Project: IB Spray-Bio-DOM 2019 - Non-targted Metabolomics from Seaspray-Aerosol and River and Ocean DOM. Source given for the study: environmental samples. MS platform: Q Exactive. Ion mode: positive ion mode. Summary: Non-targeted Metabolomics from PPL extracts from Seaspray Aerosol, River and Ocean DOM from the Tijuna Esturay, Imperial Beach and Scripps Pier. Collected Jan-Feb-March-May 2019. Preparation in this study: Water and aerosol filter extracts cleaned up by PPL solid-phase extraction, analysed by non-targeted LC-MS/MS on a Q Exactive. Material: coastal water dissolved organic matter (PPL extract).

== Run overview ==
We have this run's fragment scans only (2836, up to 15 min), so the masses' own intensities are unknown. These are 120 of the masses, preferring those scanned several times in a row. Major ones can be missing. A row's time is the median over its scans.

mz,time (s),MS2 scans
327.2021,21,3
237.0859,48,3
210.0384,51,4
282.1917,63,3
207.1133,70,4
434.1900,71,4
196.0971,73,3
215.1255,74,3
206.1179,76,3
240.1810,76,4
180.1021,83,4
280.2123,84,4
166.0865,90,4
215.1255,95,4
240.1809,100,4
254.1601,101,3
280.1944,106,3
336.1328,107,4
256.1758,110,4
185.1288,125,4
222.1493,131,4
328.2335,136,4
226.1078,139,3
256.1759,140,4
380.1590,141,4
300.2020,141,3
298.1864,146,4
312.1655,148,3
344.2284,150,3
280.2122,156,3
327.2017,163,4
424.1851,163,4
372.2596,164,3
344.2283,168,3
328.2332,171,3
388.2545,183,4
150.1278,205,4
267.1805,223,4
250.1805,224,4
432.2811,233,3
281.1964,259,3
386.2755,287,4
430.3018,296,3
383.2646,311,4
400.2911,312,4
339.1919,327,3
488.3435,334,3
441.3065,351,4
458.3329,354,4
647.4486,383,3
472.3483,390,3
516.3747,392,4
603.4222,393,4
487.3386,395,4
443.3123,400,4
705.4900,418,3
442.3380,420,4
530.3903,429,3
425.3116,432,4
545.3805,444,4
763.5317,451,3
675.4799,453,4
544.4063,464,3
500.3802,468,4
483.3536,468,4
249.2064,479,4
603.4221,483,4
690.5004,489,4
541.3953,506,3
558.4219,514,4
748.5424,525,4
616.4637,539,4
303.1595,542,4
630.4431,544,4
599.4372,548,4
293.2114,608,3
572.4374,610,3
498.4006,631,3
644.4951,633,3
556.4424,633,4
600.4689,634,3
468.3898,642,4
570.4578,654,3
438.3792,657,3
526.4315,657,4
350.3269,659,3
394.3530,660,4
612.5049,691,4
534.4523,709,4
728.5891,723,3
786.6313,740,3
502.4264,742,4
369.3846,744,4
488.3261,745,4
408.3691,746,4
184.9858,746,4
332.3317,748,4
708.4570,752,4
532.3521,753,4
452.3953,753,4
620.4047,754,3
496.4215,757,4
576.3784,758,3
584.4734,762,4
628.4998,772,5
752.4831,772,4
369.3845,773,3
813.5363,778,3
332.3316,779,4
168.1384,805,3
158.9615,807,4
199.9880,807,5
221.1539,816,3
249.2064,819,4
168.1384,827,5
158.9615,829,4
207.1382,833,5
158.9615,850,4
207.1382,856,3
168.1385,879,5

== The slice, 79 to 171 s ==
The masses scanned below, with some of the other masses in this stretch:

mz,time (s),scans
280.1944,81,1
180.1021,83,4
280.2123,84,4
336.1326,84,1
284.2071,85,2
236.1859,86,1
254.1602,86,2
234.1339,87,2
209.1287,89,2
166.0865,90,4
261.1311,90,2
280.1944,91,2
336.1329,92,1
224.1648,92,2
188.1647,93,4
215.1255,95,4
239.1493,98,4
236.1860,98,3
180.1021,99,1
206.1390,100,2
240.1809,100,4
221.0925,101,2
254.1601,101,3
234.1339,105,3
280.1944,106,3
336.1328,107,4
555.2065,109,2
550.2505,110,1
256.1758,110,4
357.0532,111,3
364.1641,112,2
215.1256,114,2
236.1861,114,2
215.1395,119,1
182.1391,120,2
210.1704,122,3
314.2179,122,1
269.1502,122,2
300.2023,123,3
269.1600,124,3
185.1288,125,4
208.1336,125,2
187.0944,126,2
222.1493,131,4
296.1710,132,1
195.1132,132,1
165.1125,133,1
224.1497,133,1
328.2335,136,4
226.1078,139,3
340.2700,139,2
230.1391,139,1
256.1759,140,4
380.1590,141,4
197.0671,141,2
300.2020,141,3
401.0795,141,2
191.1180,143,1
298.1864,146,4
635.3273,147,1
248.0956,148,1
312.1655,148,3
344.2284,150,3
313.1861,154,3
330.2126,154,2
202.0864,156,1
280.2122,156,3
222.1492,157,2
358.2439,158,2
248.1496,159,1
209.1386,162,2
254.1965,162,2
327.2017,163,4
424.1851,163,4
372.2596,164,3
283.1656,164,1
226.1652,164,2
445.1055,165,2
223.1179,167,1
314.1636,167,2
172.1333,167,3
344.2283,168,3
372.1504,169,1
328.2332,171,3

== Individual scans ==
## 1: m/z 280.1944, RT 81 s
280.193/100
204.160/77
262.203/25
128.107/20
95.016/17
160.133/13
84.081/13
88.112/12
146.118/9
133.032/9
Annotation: Low-mass fragments fit 160.133 C8H18NO2+, 146.118 C7H16NO2+, 88.112 C5H14N+.

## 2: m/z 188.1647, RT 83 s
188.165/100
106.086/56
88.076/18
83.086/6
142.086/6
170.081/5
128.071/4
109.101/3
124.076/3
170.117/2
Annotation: Tentatively Cyclohexyldiethanolamine, OCCN(CCO)C1CCCCC1 (C10H21NO2, [M+H]+). Estimated probability 0.67.
Chance of each structure for C10H21NO2 [M+H]+: Cyclohexyldiethanolamine, OCCN(CCO)C1CCCCC1 0.67; other 0.33
Assigned peaks: 188.165 C10H22NO2+ (precursor); 109.101 C8H13+; 106.086 C4H12NO2+; 88.076 C4H10NO+; 83.086 C6H11+

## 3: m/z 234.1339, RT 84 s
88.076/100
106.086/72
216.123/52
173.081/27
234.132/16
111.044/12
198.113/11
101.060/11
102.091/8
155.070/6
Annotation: Likely formula C10H19NO5 ([M+H]+, ion C10H20NO5+). Estimated probability 0.98.
Chance of each structure for C10H19NO5 [M+H]+: O=C(O)CCCCC(=O)OCCNCCO (in silico) 0.08; 6-[bis(2-hydroxyethyl)amino]-6-oxohexanoic acid, O=C(O)CCCCC(=O)N(CCO)CCO (in silico) 0.04; other 0.88
Assigned peaks: 234.132 C10H20NO5+ (precursor); 216.123 C10H18NO4+; 198.113 C10H16NO3+; 173.081 C8H13O4+; 155.070 C8H11O3+; 111.044 C6H7O2+; 106.086 C4H12NO2+; 102.091 C5H12NO+; 101.060 C5H9O2+; 88.076 C4H10NO+

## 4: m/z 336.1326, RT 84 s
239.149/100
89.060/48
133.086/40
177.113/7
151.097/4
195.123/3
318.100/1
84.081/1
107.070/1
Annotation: Tentatively O=S(=O)(O)OCCOCCOCCOCCOCCO (C10H22O9S, [M+NH4]+). Estimated probability 0.69.
Chance of each structure for C10H22O9S [M+NH4]+: O=S(=O)(O)OCCOCCOCCOCCOCCO 0.69; other 0.31
Assigned peaks: 239.149 C10H23O6+; 177.113 C8H17O4+; 89.060 C4H9O2+

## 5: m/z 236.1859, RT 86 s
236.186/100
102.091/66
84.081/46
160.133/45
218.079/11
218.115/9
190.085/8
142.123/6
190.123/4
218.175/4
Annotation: Likely formula C11H25NO4 ([M+H]+, ion C11H26NO4+). Estimated probability 0.92.
Assigned peaks: 236.186 C11H26NO4+ (precursor); 218.175 C11H24NO3+; 160.133 C8H18NO2+; 142.123 C8H16NO+; 102.091 C5H12NO+; 84.081 C5H10N+

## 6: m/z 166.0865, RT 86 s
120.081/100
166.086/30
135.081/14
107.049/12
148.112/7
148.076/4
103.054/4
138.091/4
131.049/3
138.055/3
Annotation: The ion is C9H12NO2+. Estimated probability 1.00.
Assigned peaks: 166.086 C9H12NO2+ (precursor); 148.076 C9H10NO+; 138.091 C8H12NO+; 120.081 C8H10N+; 107.049 C7H7O+; 103.054 C8H7+

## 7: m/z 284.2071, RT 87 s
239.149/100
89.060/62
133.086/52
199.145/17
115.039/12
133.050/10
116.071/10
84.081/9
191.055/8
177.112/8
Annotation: Likely formula C12H26O6 ([M+NH4]+, ion C12H30NO6+). Estimated probability 0.84. Class: Organooxygen compounds.
Chance of each structure for C12H26O6 [M+NH4]+: 3,6,9,12,15-Pentaoxaheptadecan-1-ol, CCOCCOCCOCCOCCOCCO 0.41; other 0.59
Assigned peaks: 239.149 C10H23O6+; 133.050 C5H9O4+; 115.039 C5H7O3+; 89.060 C4H9O2+

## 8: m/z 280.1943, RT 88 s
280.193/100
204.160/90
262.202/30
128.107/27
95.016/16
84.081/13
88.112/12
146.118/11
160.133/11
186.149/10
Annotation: Low-mass fragments fit 160.133 C8H18NO2+, 146.118 C7H16NO2+, 88.112 C5H14N+.

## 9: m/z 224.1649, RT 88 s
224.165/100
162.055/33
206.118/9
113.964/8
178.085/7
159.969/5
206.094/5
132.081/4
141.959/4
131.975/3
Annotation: Tentative composition C13H22NO2+. The call may need more than this one scan.

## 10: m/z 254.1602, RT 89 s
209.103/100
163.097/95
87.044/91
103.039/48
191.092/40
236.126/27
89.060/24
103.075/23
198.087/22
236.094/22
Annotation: Likely formula C10H20O6 ([M+NH4]+, ion C10H24NO6+). Estimated probability 0.77.
Assigned peaks: 209.103 C8H17O6+; 191.092 C8H15O5+; 163.097 C7H15O4+; 103.075 C5H11O2+; 103.039 C4H7O3+; 89.060 C4H9O2+; 87.044 C4H7O2+

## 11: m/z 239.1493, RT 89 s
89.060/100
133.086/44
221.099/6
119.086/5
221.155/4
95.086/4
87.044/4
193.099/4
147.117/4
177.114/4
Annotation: Candidate ion formulas, none certain: C10H23O6+, score 0.67. Top candidate: [M+H]+ of C10H22O6. Assuming C10H23O6+: assigned ions: 119.086 C9H11+, 95.086 C7H11+, 89.060 C4H9O2+, 87.044 C4H7O2+. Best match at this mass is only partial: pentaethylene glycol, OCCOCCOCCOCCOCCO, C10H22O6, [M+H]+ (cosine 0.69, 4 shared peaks).

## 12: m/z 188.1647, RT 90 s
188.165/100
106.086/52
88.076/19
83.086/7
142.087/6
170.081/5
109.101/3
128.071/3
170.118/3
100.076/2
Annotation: Tentatively Cyclohexyldiethanolamine, OCCN(CCO)C1CCCCC1 (C10H21NO2, [M+H]+). Estimated probability 0.67. Class: Organonitrogen compounds.
Chance of each structure for C10H21NO2 [M+H]+: Cyclohexyldiethanolamine, OCCN(CCO)C1CCCCC1 0.67; other 0.33
Assigned peaks: 188.165 C10H22NO2+ (precursor); 109.101 C8H13+; 106.086 C4H12NO2+; 100.076 C5H10NO+; 88.076 C4H10NO+; 83.086 C6H11+

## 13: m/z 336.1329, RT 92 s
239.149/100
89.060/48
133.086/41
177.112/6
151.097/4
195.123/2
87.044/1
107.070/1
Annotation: Tentatively O=S(=O)(O)OCCOCCOCCOCCOCCO (C10H22O9S, [M+NH4]+). Estimated probability 0.69.
Chance of each structure for C10H22O9S [M+NH4]+: O=S(=O)(O)OCCOCCOCCOCCOCCO 0.69; other 0.31
Assigned peaks: 239.149 C10H23O6+; 177.112 C8H17O4+; 89.060 C4H9O2+

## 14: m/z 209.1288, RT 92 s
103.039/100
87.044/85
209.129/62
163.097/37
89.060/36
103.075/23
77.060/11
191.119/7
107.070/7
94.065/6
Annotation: Tentative composition C11H17N2O2+. Estimated probability 0.72.
Assigned peaks: 209.129 C11H17N2O2+ (precursor); 191.119 C11H15N2O+; 103.075 C5H11O2+; 94.065 C6H8N+; 87.044 C4H7O2+; 77.060 C3H9O2+

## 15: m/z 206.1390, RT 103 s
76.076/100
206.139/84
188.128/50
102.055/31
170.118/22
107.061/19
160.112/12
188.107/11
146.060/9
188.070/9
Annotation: Level 3: C9H19NO4 | [M+H]+ | Dexpanthenol or isomer | CC(C)(CO)C(O)C(=O)NCCCO.
Assigned peaks: 206.139 C9H20NO4+ (precursor); 188.128 C9H18NO3+; 170.118 C9H16NO2+; 102.055 C4H8NO2+; 76.076 C3H10NO+

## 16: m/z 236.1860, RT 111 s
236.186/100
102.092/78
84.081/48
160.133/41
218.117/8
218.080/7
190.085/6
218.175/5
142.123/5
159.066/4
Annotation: Likely formula C11H25NO4 ([M+H]+, ion C11H26NO4+). Estimated probability 0.92.
Assigned peaks: 236.186 C11H26NO4+ (precursor); 218.175 C11H24NO3+; 160.133 C8H18NO2+; 142.123 C8H16NO+; 102.092 C5H12NO+; 84.081 C5H10N+

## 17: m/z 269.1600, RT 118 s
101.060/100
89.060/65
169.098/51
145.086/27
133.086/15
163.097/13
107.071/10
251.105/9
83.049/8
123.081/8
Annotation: Likely formula C11H24O7 ([M+H]+, ion C11H25O7+). Estimated probability 0.97.
Chance of each structure for C11H24O7 [M+H]+: OCCOCCOCCOCC(CO)(CO)CO 0.08; OCCOCCOCCOCC(O)COCCO (in silico) 0.05; 5-[2-[2-(2-hydroxyethoxy)ethoxy]ethoxy]pentane-1,2,4-triol, OCCOCCOCCOCC(O)CC(O)CO 0.04; other 0.83
Assigned peaks: 163.097 C7H15O4+; 145.086 C7H13O3+; 123.081 C8H11O+; 107.071 C4H11O3+; 101.060 C5H9O2+; 89.060 C4H9O2+; 83.049 C5H7O+

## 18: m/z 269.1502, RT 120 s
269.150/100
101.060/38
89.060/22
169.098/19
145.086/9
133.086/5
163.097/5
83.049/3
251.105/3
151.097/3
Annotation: Tentative composition C13H21N2O4+. Estimated probability 0.82.
Assigned peaks: 269.150 C13H21N2O4+ (precursor); 169.098 C8H13N2O2+; 163.097 C7H15O4+; 151.097 C6H15O4+; 145.086 C7H13O3+; 101.060 C5H9O2+; 89.060 C4H9O2+; 83.049 C5H7O+

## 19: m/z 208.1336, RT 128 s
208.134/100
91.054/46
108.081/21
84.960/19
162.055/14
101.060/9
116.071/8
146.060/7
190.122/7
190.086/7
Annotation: The ion is C12H18NO2+. Estimated probability 0.99.
Assigned peaks: 208.134 C12H18NO2+ (precursor); 190.122 C12H16NO+; 146.060 C9H8NO+; 116.071 C5H10NO2+; 108.081 C7H10N+; 101.060 C5H9O2+; 91.054 C7H7+

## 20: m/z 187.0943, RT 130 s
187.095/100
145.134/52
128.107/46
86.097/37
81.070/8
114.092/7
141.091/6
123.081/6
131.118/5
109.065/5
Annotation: Low-mass fragments fit 114.092 C6H12NO+.

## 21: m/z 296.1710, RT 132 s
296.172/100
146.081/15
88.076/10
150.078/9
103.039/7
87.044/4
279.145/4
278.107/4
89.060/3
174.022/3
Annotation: Tentative composition C12H26NO7+. This ion alone may not settle the call. Estimated probability 0.75.
Assigned peaks: 296.172 C12H26NO7+ (precursor); 279.145 C12H23O7+; 103.039 C4H7O3+; 89.060 C4H9O2+; 87.044 C4H7O2+

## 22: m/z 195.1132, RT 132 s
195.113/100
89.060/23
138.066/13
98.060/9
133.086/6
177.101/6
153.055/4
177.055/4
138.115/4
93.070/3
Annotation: The ion is C10H15N2O2+. Estimated probability 0.99.
Assigned peaks: 195.113 C10H15N2O2+ (precursor); 98.060 C5H8NO+; 93.070 C7H9+

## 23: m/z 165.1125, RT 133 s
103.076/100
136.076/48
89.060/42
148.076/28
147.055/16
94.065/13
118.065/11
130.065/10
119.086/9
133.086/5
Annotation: Likely Triethylene glycol monomethyl ether, COCCOCCOCCO (C7H16O4, [M+H]+). Estimated probability 0.73.
Chance of each structure for C7H16O4 [M+H]+: Triethylene glycol monomethyl ether, COCCOCCOCCO 0.73; other 0.27
Assigned peaks: 103.076 C5H11O2+ (piece *CCOCCOC); 89.060 C4H9O2+

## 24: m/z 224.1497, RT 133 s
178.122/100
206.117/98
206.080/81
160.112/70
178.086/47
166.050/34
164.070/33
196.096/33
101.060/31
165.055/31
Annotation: Tentative composition C9H22NO5+. This ion alone may not settle the call.

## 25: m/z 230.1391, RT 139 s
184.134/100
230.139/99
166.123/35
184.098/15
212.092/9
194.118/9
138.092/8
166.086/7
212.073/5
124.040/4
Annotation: Likely formula C11H19NO4 ([M+H]+, ion C11H20NO4+). Estimated probability 0.93. Class: Carboxylic acids and derivatives.
Chance of each structure for C11H19NO4 [M+H]+: 1-(5-carboxypentyl)pyrrolidine-2-carboxylic acid, O=C(O)CCCCCN1CCCC1C(=O)O 0.24; CC(C)CC(C(=O)O)N1CCCC1C(=O)O 0.13; O=C(O)CCCC(NC1CCCC1)C(=O)O 0.05; C=CCCCNC(CCCC(=O)O)C(=O)O (in silico) 0.03; other 0.55
Assigned peaks: 230.139 C11H20NO4+ (precursor); 194.118 C11H16NO2+; 184.134 C10H18NO2+; 184.098 C9H14NO3+; 166.123 C10H16NO+; 166.086 C9H12NO2+; 138.092 C8H12NO+; 124.040 C6H6NO2+

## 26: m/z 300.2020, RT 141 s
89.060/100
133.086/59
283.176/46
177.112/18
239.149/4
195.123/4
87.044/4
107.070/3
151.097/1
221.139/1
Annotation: Likely Hexaethylene glycol, OCCOCCOCCOCCOCCOCCO (C12H26O7, [M+NH4]+). Estimated probability 0.77.
Chance of each structure for C12H26O7 [M+NH4]+: Hexaethylene glycol, OCCOCCOCCOCCOCCOCCO 0.77; other 0.23
Assigned peaks: 283.176 C12H27O7+; 239.149 C10H23O6+ (piece *OCCOCCOCCOCCOCCO); 89.060 C4H9O2+ (piece *CCOCCO)

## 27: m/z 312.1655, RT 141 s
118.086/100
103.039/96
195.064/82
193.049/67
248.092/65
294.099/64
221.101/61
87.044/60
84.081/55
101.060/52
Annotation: Tentative composition C12H26NO8+. Estimated probability 0.79.
Assigned peaks: 195.064 C10H11O4+; 103.039 C4H7O3+; 101.060 C5H9O2+; 87.044 C4H7O2+

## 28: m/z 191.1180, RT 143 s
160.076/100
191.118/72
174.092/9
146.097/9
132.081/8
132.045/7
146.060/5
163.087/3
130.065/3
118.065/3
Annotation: Formula C11H14N2O, ion [M+H]+. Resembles alline (c1cccc2c1NC1N(C)CCC21O) but not peak for peak; possibly an isomer.
Assigned peaks: 191.118 C11H15N2O+ (precursor); 160.076 C10H10NO+; 132.081 C9H10N+; 132.045 C8H6NO+; 130.065 C9H8N+; 118.065 C8H8N+

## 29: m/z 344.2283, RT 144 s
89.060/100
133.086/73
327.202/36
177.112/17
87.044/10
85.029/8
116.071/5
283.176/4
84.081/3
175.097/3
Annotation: Tentatively heptaethylene glycol, OCCOCCOCCOCCOCCOCCOCCO (C14H30O8, [M+NH4]+). Estimated probability 0.55.
Chance of each structure for C14H30O8 [M+NH4]+: heptaethylene glycol, OCCOCCOCCOCCOCCOCCOCCO 0.55; other 0.45
Assigned peaks: 327.202 C14H31O8+; 283.176 C12H27O7+; 177.112 C8H17O4+; 89.060 C4H9O2+; 87.044 C4H7O2+; 85.029 C4H5O2+

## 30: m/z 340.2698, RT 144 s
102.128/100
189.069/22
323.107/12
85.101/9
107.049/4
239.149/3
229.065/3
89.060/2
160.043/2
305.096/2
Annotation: Tentative composition C16H38NO6+. Estimated probability 0.69.
Assigned peaks: 107.049 C7H7O+; 85.101 C6H13+

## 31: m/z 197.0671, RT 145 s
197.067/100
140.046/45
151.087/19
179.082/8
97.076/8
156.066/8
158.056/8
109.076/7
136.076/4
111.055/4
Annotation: Likely formula C7H8N4O3 ([M+H]+, ion C7H9N4O3+). Estimated probability 0.97.
Chance of each structure for C7H8N4O3 [M+H]+: 1,7-dimethyluric acid, Cn1c(=O)[nH]c2[nH]c(=O)n(C)c2c1=O 0.16; other 0.84
Assigned peaks: 197.067 C7H9N4O3+ (precursor); 158.056 C5H8N3O3+; 140.046 C5H6N3O2+; 111.055 C5H7N2O+; 109.076 C6H9N2+; 97.076 C5H9N2+

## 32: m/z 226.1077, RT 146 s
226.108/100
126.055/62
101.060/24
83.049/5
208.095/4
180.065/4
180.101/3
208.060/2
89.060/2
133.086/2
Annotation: Likely formula C11H15NO4 ([M+H]+, ion C11H16NO4+). Estimated probability 0.92.
Chance of each structure for C11H15NO4 [M+H]+: 5-(3-hydroxy-2-methyl-4-oxo-1-pyridinyl)pentanoic acid, Cc1c(O)c(=O)ccn1CCCCC(=O)O 0.04; Cc1cc(O)cc(=O)n1CCCCC(=O)O (in silico) 0.04; 4-(3,4-dimethyl-2,5-dioxopyrrol-1-yl)pentanoic acid, CC1=C(C)C(=O)N(C(C)CCC(=O)O)C1=O 0.03; other 0.89
Assigned peaks: 226.108 C11H16NO4+ (precursor); 180.101 C10H14NO2+; 180.065 C9H10NO3+; 126.055 C6H8NO2+; 101.060 C5H9O2+; 83.049 C5H7O+

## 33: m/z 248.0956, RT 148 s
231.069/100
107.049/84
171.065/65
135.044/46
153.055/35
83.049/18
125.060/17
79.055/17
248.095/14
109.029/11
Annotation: The ion is C10H18NO4S+. Estimated probability 0.99.
Assigned peaks: 248.095 C10H18NO4S+ (precursor); 231.069 C10H15O4S+; 171.065 C8H11O4+; 153.055 C8H9O3+; 135.044 C8H7O2+; 125.060 C7H9O2+; 109.029 C6H5O2+; 107.049 C7H7O+; 83.049 C5H7O+; 79.055 C6H7+

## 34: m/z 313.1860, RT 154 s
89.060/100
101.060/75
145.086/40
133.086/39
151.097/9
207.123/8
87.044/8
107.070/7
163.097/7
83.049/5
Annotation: Likely formula C13H28O8 ([M+H]+, ion C13H29O8+). Estimated probability 0.99.
Assigned peaks: 207.123 C9H19O5+; 163.097 C7H15O4+; 151.097 C6H15O4+; 145.086 C7H13O3+; 107.070 C4H11O3+; 101.060 C5H9O2+; 89.060 C4H9O2+; 87.044 C4H7O2+; 83.049 C5H7O+

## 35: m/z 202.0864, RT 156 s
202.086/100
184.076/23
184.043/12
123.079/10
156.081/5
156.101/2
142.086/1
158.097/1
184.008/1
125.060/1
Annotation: Losses from the precursor: H2O to 184.076, CH2O2 to 156.081. Low-mass fragments fit 158.097 C11H12N+, 156.081 C11H10N+.

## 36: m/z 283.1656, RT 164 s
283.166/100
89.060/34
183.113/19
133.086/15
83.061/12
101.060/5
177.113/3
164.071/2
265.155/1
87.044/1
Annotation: Likely formula C14H22N2O4 ([M+H]+, ion C14H23N2O4+). This scan alone may not settle the call. Estimated probability 0.79.
Assigned peaks: 283.166 C14H23N2O4+ (precursor); 183.113 C9H15N2O2+; 164.071 C9H10NO2+; 101.060 C5H9O2+; 83.061 C4H7N2+

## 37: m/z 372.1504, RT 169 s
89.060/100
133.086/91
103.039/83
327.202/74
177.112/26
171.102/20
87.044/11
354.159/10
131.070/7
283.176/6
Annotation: Likely formula C13H22O11 ([M+NH4]+, ion C13H26NO11+). Estimated probability 0.99.
Assigned peaks: 177.112 C8H17O4+; 171.102 C9H15O3+; 131.070 C6H11O3+; 103.039 C4H7O3+; 89.060 C4H9O2+; 87.044 C4H7O2+

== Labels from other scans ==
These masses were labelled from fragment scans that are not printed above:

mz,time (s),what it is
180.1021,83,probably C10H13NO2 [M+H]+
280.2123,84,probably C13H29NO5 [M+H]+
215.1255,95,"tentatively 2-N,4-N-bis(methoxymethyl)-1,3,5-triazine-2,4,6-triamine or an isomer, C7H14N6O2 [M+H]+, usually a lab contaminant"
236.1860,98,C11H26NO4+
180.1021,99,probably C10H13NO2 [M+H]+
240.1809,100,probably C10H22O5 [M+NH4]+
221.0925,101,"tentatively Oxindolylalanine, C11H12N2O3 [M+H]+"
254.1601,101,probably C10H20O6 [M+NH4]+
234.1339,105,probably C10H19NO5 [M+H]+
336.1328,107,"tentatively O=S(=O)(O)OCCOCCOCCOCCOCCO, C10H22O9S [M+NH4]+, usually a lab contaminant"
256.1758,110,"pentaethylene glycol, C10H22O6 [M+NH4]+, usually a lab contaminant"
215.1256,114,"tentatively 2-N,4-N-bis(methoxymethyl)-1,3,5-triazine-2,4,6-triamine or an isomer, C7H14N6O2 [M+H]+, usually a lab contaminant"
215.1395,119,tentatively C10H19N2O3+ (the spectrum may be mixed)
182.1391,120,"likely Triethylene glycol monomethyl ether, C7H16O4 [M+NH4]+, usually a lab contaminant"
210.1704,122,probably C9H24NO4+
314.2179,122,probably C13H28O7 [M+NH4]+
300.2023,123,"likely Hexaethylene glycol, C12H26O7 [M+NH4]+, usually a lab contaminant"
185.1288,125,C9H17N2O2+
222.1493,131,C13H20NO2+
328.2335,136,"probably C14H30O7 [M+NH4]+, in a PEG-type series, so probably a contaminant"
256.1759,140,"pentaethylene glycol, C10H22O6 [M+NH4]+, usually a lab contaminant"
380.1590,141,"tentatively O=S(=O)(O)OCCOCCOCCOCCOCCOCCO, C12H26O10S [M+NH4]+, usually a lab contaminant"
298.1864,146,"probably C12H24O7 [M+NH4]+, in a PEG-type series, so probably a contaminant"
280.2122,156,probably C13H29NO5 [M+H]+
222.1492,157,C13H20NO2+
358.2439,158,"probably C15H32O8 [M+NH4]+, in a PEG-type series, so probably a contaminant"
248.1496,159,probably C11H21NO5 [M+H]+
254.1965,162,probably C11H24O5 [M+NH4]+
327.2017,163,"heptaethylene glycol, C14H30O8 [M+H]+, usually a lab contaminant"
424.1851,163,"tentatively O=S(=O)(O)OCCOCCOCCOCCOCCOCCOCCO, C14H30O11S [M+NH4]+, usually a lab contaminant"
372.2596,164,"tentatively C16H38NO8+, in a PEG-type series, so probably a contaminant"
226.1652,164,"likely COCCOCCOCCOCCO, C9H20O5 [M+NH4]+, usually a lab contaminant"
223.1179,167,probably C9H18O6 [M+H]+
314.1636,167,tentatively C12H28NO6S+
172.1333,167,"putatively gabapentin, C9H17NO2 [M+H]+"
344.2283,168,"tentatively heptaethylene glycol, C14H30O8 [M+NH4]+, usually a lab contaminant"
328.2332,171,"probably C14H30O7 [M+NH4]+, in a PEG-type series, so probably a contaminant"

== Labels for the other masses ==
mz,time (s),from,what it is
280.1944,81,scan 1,unknown
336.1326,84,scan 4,"tentatively O=S(=O)(O)OCCOCCOCCOCCOCCO, C10H22O9S [M+NH4]+, usually a lab contaminant"
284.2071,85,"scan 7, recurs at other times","probably C12H26O6 [M+NH4]+ (perhaps background, or a peak's tail)"
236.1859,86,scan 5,probably C11H25NO4 [M+H]+
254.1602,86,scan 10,probably C10H20O6 [M+NH4]+
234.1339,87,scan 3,probably C10H19NO5 [M+H]+
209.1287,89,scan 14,tentatively C11H17N2O2+
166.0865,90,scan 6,C9H12NO2+
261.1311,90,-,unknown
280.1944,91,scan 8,unknown
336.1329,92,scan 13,"tentatively O=S(=O)(O)OCCOCCOCCOCCOCCO, C10H22O9S [M+NH4]+, usually a lab contaminant"
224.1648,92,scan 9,tentatively C13H22NO2+
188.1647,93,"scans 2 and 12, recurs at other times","tentatively Cyclohexyldiethanolamine, C10H21NO2 [M+H]+, usually a lab contaminant (perhaps background, or a peak's tail)"
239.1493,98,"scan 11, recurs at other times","unknown (perhaps background, or a peak's tail)"
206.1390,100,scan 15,"tentatively Dexpanthenol or an isomer, C9H19NO4 [M+H]+"
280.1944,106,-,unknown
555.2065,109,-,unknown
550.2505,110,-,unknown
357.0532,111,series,"likely an ethoxylated polymer, in a series with steps of C2H4O"
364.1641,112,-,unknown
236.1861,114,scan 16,probably C11H25NO4 [M+H]+
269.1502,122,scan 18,tentatively C13H21N2O4+
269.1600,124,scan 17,"probably C11H24O7 [M+H]+, in a PEG-type series, so probably a contaminant"
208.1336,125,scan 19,C12H18NO2+
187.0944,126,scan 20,unknown
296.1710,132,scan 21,tentatively C12H26NO7+
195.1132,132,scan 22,C10H15N2O2+
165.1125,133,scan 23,"likely Triethylene glycol monomethyl ether, C7H16O4 [M+H]+, usually a lab contaminant"
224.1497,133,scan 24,tentatively C9H22NO5+
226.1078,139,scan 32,probably C11H15NO4 [M+H]+
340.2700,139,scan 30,tentatively C16H38NO6+
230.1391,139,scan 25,probably C11H19NO4 [M+H]+
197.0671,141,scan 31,probably C7H8N4O3 [M+H]+
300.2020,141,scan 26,"likely Hexaethylene glycol, C12H26O7 [M+NH4]+, usually a lab contaminant"
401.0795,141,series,"likely an ethoxylated polymer, in a series with steps of C2H4O"
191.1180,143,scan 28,"tentatively alline or an isomer, C11H14N2O [M+H]+"
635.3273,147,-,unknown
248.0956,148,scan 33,C10H18NO4S+
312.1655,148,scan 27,tentatively C12H26NO8+
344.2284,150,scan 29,"tentatively heptaethylene glycol, C14H30O8 [M+NH4]+, usually a lab contaminant"
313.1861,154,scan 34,"probably C13H28O8 [M+H]+, in a PEG-type series, so probably a contaminant"
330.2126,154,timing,"probably [M+NH4]+ of the molecule that gives 313.1861 (C13H28O8), in a PEG-type series, so probably a contaminant"
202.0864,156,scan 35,unknown
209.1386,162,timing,"probably [M+H]+ of the molecule that gives 226.1652 (likely COCCOCCOCCOCCO), usually a lab contaminant"
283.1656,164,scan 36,probably C14H22N2O4 [M+H]+
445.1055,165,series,"likely an ethoxylated polymer, in a series with steps of C2H4O"
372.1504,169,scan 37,probably C13H22O11 [M+NH4]+

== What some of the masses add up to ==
- At 154 s, 2 masses probably come from one molecule, C13H28O8, in a PEG-type series, so probably a contaminant: 313.1861 [M+H]+ and 330.2126 [M+NH4]+.
- At 164 s, 2 masses probably come from one molecule, likely COCCOCCOCCOCCO (C9H20O5), usually a lab contaminant: 226.1652 [M+NH4]+ and 209.1386 [M+H]+.